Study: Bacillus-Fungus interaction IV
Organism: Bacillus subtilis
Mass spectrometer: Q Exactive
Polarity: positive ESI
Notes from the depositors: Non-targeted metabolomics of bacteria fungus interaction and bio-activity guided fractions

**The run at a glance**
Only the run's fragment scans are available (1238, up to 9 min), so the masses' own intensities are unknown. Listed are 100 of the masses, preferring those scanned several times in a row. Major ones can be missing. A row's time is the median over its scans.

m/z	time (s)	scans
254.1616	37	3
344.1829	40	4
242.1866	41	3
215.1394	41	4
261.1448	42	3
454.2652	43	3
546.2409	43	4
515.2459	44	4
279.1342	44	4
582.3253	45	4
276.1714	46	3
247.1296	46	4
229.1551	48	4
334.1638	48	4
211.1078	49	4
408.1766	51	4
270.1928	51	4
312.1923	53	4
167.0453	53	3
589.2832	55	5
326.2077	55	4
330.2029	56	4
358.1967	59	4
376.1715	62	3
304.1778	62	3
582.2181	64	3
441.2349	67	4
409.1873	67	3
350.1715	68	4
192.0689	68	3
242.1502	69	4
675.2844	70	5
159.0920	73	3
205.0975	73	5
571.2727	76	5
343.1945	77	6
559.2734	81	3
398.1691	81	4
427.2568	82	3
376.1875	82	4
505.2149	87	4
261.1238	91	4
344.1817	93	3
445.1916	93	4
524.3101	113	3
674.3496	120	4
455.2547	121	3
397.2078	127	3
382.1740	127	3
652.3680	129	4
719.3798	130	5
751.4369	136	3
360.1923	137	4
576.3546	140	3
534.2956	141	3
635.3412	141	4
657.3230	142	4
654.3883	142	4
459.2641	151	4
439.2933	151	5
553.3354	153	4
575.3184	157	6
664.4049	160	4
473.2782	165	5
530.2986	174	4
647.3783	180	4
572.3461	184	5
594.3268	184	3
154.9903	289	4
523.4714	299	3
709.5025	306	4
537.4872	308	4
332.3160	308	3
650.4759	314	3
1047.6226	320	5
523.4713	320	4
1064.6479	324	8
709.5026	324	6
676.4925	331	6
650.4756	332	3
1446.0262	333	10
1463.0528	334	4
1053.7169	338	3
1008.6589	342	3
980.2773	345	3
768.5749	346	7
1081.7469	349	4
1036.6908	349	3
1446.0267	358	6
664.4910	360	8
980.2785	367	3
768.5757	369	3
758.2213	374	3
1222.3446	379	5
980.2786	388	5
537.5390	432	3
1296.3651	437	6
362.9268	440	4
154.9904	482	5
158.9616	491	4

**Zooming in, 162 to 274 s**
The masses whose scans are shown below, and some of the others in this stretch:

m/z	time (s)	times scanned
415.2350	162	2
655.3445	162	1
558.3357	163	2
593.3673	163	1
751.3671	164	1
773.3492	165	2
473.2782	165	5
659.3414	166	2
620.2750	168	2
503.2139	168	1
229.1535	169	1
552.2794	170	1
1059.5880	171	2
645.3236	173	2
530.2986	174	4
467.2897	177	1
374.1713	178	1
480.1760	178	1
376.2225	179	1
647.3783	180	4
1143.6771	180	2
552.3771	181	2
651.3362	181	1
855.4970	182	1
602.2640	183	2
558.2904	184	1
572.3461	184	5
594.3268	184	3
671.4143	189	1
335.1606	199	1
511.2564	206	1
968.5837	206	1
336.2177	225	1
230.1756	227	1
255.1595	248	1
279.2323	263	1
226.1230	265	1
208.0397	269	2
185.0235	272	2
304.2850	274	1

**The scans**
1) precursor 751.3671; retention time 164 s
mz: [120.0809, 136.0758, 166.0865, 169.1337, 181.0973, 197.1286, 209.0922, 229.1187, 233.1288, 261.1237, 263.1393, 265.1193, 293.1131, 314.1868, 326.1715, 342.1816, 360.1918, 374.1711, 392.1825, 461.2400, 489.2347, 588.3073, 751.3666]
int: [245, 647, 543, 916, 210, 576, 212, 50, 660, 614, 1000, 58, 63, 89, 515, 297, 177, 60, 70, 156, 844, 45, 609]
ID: [M+H]+ of C38H50N6O10; probably CC(C)C(NC(=O)C1CCCN1C(=O)C(N)Cc1ccc(O)cc1)C(=O)NC(CCC(=O)O)C(=O)N1CCCC1C(=O)NC(Cc1ccccc1)C(=O)O or a near isomer. Confidence 0.79.
Fragment ions:
120.0809: C8H10N+
136.0758: C8H10NO+
166.0865: C9H12NO2+
169.1337: C9H17N2O+
181.0973: C9H13N2O2+
197.1286: C10H17N2O2+
209.0922: C10H13N2O3+
233.1288: C13H17N2O2+
261.1237: C14H17N2O3+
263.1393: C14H19N2O3+
293.1131: C14H17N2O5+
314.1868: C18H24N3O2+
326.1715: C15H24N3O5+
342.1816: C19H24N3O3+
360.1918: C19H26N3O4+
374.1711: C19H24N3O5+
392.1825: C19H26N3O6+
489.2347: C24H33N4O7+
588.3073: C34H42N3O6+
751.3666: C38H51N6O10+ (precursor)

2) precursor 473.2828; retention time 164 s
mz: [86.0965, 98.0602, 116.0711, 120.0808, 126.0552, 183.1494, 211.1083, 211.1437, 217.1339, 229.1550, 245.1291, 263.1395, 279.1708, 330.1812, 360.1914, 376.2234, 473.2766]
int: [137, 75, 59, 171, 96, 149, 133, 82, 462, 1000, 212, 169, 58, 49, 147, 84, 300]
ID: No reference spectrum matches. Candidate ion formulas, none certain: C27H41N2O3S+ 0.09. By mass alone: 126.0552 C6H8NO2+, 120.0808 C8H10N+, 116.0711 C5H10NO2+, 98.0602 C5H8NO+, 86.0965 C5H12N+. Often a marker: 120.0808 (phenylalanine immonium); isomers are possible.

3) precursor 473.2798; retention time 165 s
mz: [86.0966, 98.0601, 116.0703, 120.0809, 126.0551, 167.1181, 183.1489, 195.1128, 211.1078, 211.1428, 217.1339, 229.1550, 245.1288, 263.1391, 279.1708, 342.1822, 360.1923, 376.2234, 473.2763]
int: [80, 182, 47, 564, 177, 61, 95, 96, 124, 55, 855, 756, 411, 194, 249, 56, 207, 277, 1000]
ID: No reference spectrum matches. No confident formula. By mass alone: 167.1181 C9H15N2O+, 126.0551 C6H8NO2+, 120.0809 C8H10N+, 116.0703 C5H10NO2+, 98.0601 C5H8NO+, 86.0966 C5H12N+. Often a marker: 120.0809 (phenylalanine immonium); isomers are possible.

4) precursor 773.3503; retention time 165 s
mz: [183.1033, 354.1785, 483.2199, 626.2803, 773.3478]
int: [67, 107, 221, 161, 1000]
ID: Elutes with scan 1, and together they fit one molecule, C38H50N6O10, as [M+H]+ there and [M+Na]+ here. That would make the ion C38H50N6NaO10+.
Candidates for C38H50N6O10 [M+Na]+, with the chance of each:
CC(C)C(NC(=O)C1CCCN1C(=O)C(N)Cc1ccc(O)cc1)C(=O)NC(CCC(=O)O)C(=O)N1CCCC1C(=O)NC(Cc1ccccc1)C(=O)O 38%
CC(C)C(NC(=O)C(N)Cc1ccc(O)cc1)C(=O)N1CCCC1C(=O)NC(CCC(=O)O)C(=O)N1CCCC1C(=O)NC(Cc1ccccc1)C(=O)O 6%
other 56%

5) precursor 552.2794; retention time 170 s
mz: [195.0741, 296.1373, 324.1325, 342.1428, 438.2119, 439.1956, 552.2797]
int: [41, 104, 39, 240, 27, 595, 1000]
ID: [M+Na]+ of C27H39N5O6; a weak lead is CC(C)CC(NC(=O)C1CCCN1C(=O)C(Cc1ccccc1)NC(=O)C1CCCN1C(=O)CN)C(=O)O or something close to it. Confidence 0.52. Class: Polypeptides.
Fragment ions:
195.0741: C7H12N2NaO3+
296.1373: C15H19N3NaO2+
324.1325: C16H19N3NaO3+
439.1956: C21H28N4NaO5+
552.2797: C27H39N5NaO6+ (precursor)

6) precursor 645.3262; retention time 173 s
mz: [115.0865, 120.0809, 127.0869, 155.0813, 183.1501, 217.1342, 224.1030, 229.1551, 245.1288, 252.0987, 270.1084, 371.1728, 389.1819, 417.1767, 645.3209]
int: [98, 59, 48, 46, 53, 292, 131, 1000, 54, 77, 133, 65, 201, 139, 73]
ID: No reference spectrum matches. No confident formula. By mass alone: 120.0809 C8H10N+, 115.0865 C5H11N2O+.

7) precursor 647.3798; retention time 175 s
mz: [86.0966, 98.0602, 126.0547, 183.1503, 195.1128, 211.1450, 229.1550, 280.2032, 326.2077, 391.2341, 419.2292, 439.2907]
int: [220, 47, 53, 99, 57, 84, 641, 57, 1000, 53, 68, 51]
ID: C32H51N6O8+; most likely C32H50N6O8 as [M+H]+. No structure assigned. Confidence 0.98.
Fragment ions:
86.0966: C5H12N+
98.0602: C5H8NO+
126.0547: C6H8NO2+
183.1503: C10H19N2O+
195.1128: C10H15N2O2+
211.1450: C11H19N2O2+
229.1550: C11H21N2O3+
280.2032: C15H26N3O2+
326.2077: C16H28N3O4+
419.2292: C21H31N4O5+
439.2907: C22H39N4O5+

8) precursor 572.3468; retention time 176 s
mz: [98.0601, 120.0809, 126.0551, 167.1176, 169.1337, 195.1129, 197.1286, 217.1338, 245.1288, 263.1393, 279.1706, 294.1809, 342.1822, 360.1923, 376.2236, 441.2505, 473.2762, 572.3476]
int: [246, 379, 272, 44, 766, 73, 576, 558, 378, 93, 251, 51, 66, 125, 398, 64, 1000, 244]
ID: [M+H]+ of C30H45N5O6; a weak lead is CC(C)CC(NC(=O)C(Cc1ccccc1)NC(=O)C1CCCN1C(=O)C1CCCN1C(=O)C(N)C(C)C)C(=O)O or something close to it. Confidence 0.57. Class: Polypeptides.
Fragment ions:
98.0601: C5H8NO+
120.0809: C8H10N+
126.0551: C6H8NO2+
167.1176: C9H15N2O+
169.1337: C9H17N2O+
195.1129: C10H15N2O2+
197.1286: C10H17N2O2+
217.1338: C13H17N2O+
245.1288: C14H17N2O2+
263.1393: C14H19N2O3+
279.1706: C15H23N2O3+
294.1809: C15H24N3O3+
342.1822: C19H24N3O3+
360.1923: C19H26N3O4+
376.2236: C20H30N3O4+
441.2505: C24H33N4O4+
473.2762: C25H37N4O5+
572.3476: C30H46N5O6+ (precursor)

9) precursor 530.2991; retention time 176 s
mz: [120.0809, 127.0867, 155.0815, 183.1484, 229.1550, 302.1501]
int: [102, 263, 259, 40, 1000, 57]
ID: Appears at about the same time as scan 5, and together they fit one molecule, C27H39N5O6, as [M+Na]+ there and [M+H]+ here. So this ion is probably C27H40N5O6+.
Candidates for C27H39N5O6 [M+H]+, with the chance of each:
CCC(C)C(NC(=O)C1CCCN1C(=O)C(Cc1ccccc1)NC(=O)C1CCCN1C(=O)CN)C(=O)O 49%
CC(C)CC(NC(=O)C1CCCN1C(=O)C(Cc1ccccc1)NC(=O)C1CCCN1C(=O)CN)C(=O)O 21%
other 30%
Fragment ions:
120.0809: C8H10N+
127.0867: C6H11N2O+
155.0815: C7H11N2O2+
229.1550: C11H21N2O3+
302.1501: C16H20N3O3+

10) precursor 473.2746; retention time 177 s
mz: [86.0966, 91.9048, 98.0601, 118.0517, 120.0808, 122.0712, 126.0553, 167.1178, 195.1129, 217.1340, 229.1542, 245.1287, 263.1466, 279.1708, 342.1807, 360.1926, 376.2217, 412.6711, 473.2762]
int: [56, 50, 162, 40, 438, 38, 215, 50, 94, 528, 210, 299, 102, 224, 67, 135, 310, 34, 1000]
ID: C25H37N4O5+; most likely C25H36N4O5 as [M+H]+. No structure assigned. Confidence 0.96.
Fragment ions:
86.0966: C5H12N+
98.0601: C5H8NO+
120.0808: C8H10N+
122.0712: C6H8N3+
126.0553: C6H8NO2+
167.1178: C9H15N2O+
195.1129: C10H15N2O2+
217.1340: C13H17N2O+
229.1542: C11H21N2O3+
245.1287: C14H17N2O2+
279.1708: C15H23N2O3+
342.1807: C19H24N3O3+
360.1926: C19H26N3O4+
376.2217: C20H30N3O4+
473.2762: C25H37N4O5+ (precursor)

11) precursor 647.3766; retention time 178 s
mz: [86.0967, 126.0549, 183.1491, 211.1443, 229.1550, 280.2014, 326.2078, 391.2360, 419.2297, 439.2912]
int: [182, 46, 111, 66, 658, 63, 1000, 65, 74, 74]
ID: C32H51N6O8+; most likely C32H50N6O8 as [M+H]+. No structure assigned. Confidence 0.98.
Fragment ions:
86.0967: C5H12N+
126.0549: C6H8NO2+
183.1491: C10H19N2O+
211.1443: C11H19N2O2+
229.1550: C11H21N2O3+
280.2014: C15H26N3O2+
326.2078: C16H28N3O4+
419.2297: C21H31N4O5+
439.2912: C22H39N4O5+

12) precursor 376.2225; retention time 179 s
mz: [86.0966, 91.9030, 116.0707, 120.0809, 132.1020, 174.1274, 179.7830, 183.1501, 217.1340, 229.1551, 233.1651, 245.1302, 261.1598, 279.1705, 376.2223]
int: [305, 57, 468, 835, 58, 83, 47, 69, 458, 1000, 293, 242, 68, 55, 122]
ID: Tentative composition C20H30N3O4+. Confidence 0.70.
Candidates for C20H29N3O4 [M+H]+, with the chance of each:
Phe-Pro-Ile, CCC(C)C(NC(=O)C1CCCN1C(=O)C(N)Cc1ccccc1)C(=O)O 18%
other 82%
Fragment ions:
86.0966: C5H12N+
116.0707: C5H10NO2+
120.0809: C8H10N+
132.1020: C6H14NO2+
174.1274: C12H16N+
183.1501: C10H19N2O+
217.1340: C13H17N2O+
229.1551: C11H21N2O3+
233.1651: C14H21N2O+
261.1598: C15H21N2O2+
279.1705: C15H23N2O3+
376.2223: C20H30N3O4+ (precursor)

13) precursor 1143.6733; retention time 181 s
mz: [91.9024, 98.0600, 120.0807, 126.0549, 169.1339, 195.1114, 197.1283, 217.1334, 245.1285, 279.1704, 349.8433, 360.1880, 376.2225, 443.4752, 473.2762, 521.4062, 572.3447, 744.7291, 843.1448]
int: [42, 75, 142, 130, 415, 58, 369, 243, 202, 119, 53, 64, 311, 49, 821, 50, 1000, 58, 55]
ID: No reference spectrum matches. No confident formula. By mass alone: 169.1339 C9H17N2O+, 120.0807 C8H10N+.

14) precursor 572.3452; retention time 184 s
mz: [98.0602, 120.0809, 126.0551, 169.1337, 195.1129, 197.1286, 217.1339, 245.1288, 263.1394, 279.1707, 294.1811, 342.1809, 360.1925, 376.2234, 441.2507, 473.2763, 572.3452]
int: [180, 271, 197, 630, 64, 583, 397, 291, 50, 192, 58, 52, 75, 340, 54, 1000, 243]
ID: [M+H]+ of C30H45N5O6; a weak lead is CC(C)CC(NC(=O)C(Cc1ccccc1)NC(=O)C1CCCN1C(=O)C1CCCN1C(=O)C(N)C(C)C)C(=O)O or something close to it. Confidence 0.57. Class: Polypeptides.
Fragment ions:
98.0602: C5H8NO+
120.0809: C8H10N+
126.0551: C6H8NO2+
169.1337: C9H17N2O+
195.1129: C10H15N2O2+
197.1286: C10H17N2O2+
217.1339: C13H17N2O+
245.1288: C14H17N2O2+
263.1394: C14H19N2O3+
279.1707: C15H23N2O3+
294.1811: C15H24N3O3+
342.1809: C19H24N3O3+
360.1925: C19H26N3O4+
376.2234: C20H30N3O4+
441.2507: C24H33N4O4+
473.2763: C25H37N4O5+
572.3452: C30H46N5O6+ (precursor)

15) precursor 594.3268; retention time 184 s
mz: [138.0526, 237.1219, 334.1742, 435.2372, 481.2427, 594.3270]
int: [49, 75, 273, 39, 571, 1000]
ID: Appears at about the same time as scan 8, and together they fit one molecule, C30H45N5O6, as [M+H]+ there and [M+Na]+ here. [M+Na]+ of C30H45N5O6; a weak lead is CC(C)CC(NC(=O)C(Cc1ccccc1)NC(=O)C1CCCN1C(=O)C1CCCN1C(=O)C(N)C(C)C)C(=O)O or something close to it. Confidence 0.52.
Candidates for C30H45N5O6 [M+Na]+, with the chance of each:
CC(C)CC(NC(=O)C(Cc1ccccc1)NC(=O)C1CCCN1C(=O)C1CCCN1C(=O)C(N)C(C)C)C(=O)O 37%
CCC(C)C(NC(=O)C(Cc1ccccc1)NC(=O)C1CCCN1C(=O)C1CCCN1C(=O)C(N)C(C)C)C(=O)O (in silico) 7%
other 56%
Fragment ions:
138.0526: C5H9NNaO2+
237.1219: C10H18N2NaO3+
594.3270: C30H45N5NaO6+ (precursor)

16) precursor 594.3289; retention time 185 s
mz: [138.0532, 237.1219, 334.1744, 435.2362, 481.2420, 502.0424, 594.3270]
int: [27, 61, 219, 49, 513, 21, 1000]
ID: Comes out with scan 8, and the two masses fit one molecule, C30H45N5O6, as [M+H]+ there and [M+Na]+ here. [M+Na]+ of C30H45N5O6; a weak lead is CC(C)CC(NC(=O)C(Cc1ccccc1)NC(=O)C1CCCN1C(=O)C1CCCN1C(=O)C(N)C(C)C)C(=O)O or something close to it. Confidence 0.52.
Candidates for C30H45N5O6 [M+Na]+, with the chance of each:
CC(C)CC(NC(=O)C(Cc1ccccc1)NC(=O)C1CCCN1C(=O)C1CCCN1C(=O)C(N)C(C)C)C(=O)O 37%
CCC(C)C(NC(=O)C(Cc1ccccc1)NC(=O)C1CCCN1C(=O)C1CCCN1C(=O)C(N)C(C)C)C(=O)O (in silico) 7%
other 56%
Fragment ions:
138.0532: C5H9NNaO2+
237.1219: C10H18N2NaO3+
334.1744: C15H25N3NaO4+
435.2362: C23H32N4NaO3+
481.2420: C24H34N4NaO5+
594.3270: C30H45N5NaO6+ (precursor)

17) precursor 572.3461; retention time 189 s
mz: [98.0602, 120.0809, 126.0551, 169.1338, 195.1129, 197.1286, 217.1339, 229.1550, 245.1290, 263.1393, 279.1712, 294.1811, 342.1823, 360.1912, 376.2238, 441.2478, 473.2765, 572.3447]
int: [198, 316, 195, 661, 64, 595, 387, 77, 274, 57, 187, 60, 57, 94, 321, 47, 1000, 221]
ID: [M+H]+ of C30H45N5O6; a weak lead is CC(C)CC(NC(=O)C(Cc1ccccc1)NC(=O)C1CCCN1C(=O)C1CCCN1C(=O)C(N)C(C)C)C(=O)O or something close to it. Confidence 0.57.
Fragment ions:
98.0602: C5H8NO+
120.0809: C8H10N+
126.0551: C6H8NO2+
169.1338: C9H17N2O+
195.1129: C10H15N2O2+
197.1286: C10H17N2O2+
217.1339: C13H17N2O+
229.1550: C11H21N2O3+
245.1290: C14H17N2O2+
263.1393: C14H19N2O3+
279.1712: C15H23N2O3+
294.1811: C15H24N3O3+
342.1823: C19H24N3O3+
360.1912: C19H26N3O4+
376.2238: C20H30N3O4+
441.2478: C24H33N4O4+
473.2765: C25H37N4O5+
572.3447: C30H46N5O6+ (precursor)

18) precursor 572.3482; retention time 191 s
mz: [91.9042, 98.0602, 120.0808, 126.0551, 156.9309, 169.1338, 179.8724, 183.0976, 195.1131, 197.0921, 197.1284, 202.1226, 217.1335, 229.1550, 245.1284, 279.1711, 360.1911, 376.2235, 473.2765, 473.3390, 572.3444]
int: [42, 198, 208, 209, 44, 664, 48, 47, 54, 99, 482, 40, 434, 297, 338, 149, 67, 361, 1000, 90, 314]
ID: [M+H]+ of C30H45N5O6; a weak lead is CC(C)CC(NC(=O)C(Cc1ccccc1)NC(=O)C1CCCN1C(=O)C1CCCN1C(=O)C(N)C(C)C)C(=O)O or something close to it. Confidence 0.56.
Fragment ions:
98.0602: C5H8NO+
120.0808: C8H10N+
126.0551: C6H8NO2+
169.1338: C9H17N2O+
183.0976: C5H15N2O5+
195.1131: C10H15N2O2+
197.0921: C9H13N2O3+
197.1284: C10H17N2O2+
202.1226: C13H16NO+
217.1335: C13H17N2O+
229.1550: C11H21N2O3+
245.1284: C14H17N2O2+
279.1711: C15H23N2O3+
360.1911: C19H26N3O4+
376.2235: C20H30N3O4+
473.2765: C25H37N4O5+
473.3390: C28H45N2O4+
572.3444: C30H46N5O6+ (precursor)

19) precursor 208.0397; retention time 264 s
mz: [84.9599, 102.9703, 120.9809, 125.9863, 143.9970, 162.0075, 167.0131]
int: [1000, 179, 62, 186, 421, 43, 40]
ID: Probably not a sample metabolite as such: calcium adduct ion, CaC7H10N3O2+. Confidence 0.80.

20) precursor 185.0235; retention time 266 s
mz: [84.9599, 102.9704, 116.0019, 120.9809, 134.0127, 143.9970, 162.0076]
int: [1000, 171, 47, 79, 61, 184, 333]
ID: Probably not a sample metabolite as such: calcium adduct ion, CaC5H9N2O3+. Confidence 0.93.

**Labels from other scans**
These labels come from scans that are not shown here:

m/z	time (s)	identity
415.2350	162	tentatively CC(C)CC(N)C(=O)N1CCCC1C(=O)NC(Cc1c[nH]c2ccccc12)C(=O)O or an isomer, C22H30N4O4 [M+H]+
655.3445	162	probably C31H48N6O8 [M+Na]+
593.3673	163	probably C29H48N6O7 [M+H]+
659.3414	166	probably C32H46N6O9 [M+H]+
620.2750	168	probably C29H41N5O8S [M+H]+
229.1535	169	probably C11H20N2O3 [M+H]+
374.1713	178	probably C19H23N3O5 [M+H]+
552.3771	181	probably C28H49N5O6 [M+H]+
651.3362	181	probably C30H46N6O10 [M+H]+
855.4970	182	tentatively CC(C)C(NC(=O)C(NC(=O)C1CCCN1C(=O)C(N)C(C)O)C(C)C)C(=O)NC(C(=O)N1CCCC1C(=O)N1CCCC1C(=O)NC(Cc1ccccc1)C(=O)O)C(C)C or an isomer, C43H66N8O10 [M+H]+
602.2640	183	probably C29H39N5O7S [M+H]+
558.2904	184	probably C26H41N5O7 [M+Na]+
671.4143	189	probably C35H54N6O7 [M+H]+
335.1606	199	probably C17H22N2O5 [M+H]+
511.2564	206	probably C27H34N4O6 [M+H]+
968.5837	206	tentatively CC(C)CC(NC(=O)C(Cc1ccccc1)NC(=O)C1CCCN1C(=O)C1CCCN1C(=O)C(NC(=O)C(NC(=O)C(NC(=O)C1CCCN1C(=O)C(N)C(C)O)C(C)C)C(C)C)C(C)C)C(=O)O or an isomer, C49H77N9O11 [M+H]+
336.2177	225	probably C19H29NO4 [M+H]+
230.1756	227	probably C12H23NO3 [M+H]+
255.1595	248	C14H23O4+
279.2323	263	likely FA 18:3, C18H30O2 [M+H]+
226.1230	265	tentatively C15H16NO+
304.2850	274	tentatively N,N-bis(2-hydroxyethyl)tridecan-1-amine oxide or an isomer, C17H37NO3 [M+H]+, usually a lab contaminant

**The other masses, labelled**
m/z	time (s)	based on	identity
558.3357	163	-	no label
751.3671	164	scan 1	likely CC(C)C(NC(=O)C1CCCN1C(=O)C(N)Cc1ccc(O)cc1)C(=O)NC(CCC(=O)O)C(=O)N1CCCC1C(=O)NC(Cc1ccccc1)C(=O)O or an isomer, C38H50N6O10 [M+H]+
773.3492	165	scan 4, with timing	probably [M+Na]+ of the molecule that gives 751.3671 (C38H50N6O10)
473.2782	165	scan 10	probably C25H36N4O5 [M+H]+
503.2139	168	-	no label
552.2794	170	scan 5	tentatively CC(C)CC(NC(=O)C1CCCN1C(=O)C(Cc1ccccc1)NC(=O)C1CCCN1C(=O)CN)C(=O)O or an isomer, C27H39N5O6 [M+Na]+
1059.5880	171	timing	probably [2M+H]+ of the molecule that gives 552.2794 (C27H39N5O6)
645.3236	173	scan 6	no label
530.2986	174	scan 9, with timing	probably [M+H]+ of the molecule that gives 552.2794 (C27H39N5O6)
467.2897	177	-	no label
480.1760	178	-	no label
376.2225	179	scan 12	tentatively C20H30N3O4+
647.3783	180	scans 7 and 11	probably C32H50N6O8 [M+H]+
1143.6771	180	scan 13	no label
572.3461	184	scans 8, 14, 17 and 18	tentatively CC(C)CC(NC(=O)C(Cc1ccccc1)NC(=O)C1CCCN1C(=O)C1CCCN1C(=O)C(N)C(C)C)C(=O)O or an isomer, C30H45N5O6 [M+H]+
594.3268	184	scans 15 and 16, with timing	probably [M+Na]+ of the molecule that gives 572.3461 (C30H45N5O6)
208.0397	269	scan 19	probably a calcium adduct ion
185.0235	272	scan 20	probably a calcium adduct ion

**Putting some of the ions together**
- At 164 s, 2 masses probably come from one molecule, likely CC(C)C(NC(=O)C1CCCN1C(=O)C(N)Cc1ccc(O)cc1)C(=O)NC(CCC(=O)O)C(=O)N1CCCC1C(=O)NC(Cc1ccccc1)C(=O)O or an isomer (C38H50N6O10): 751.3671 [M+H]+ and 773.3492 [M+Na]+.
- At 170 s, 3 masses probably come from one molecule, tentatively CC(C)CC(NC(=O)C1CCCN1C(=O)C(Cc1ccccc1)NC(=O)C1CCCN1C(=O)CN)C(=O)O or an isomer (C27H39N5O6): 552.2794 [M+Na]+, 530.2986 [M+H]+ and 1059.5880 [2M+H]+.
- At 184 s, 2 masses probably come from one molecule, tentatively CC(C)CC(NC(=O)C(Cc1ccccc1)NC(=O)C1CCCN1C(=O)C1CCCN1C(=O)C(N)C(C)C)C(=O)O or an isomer (C30H45N5O6): 572.3461 [M+H]+ and 594.3268 [M+Na]+.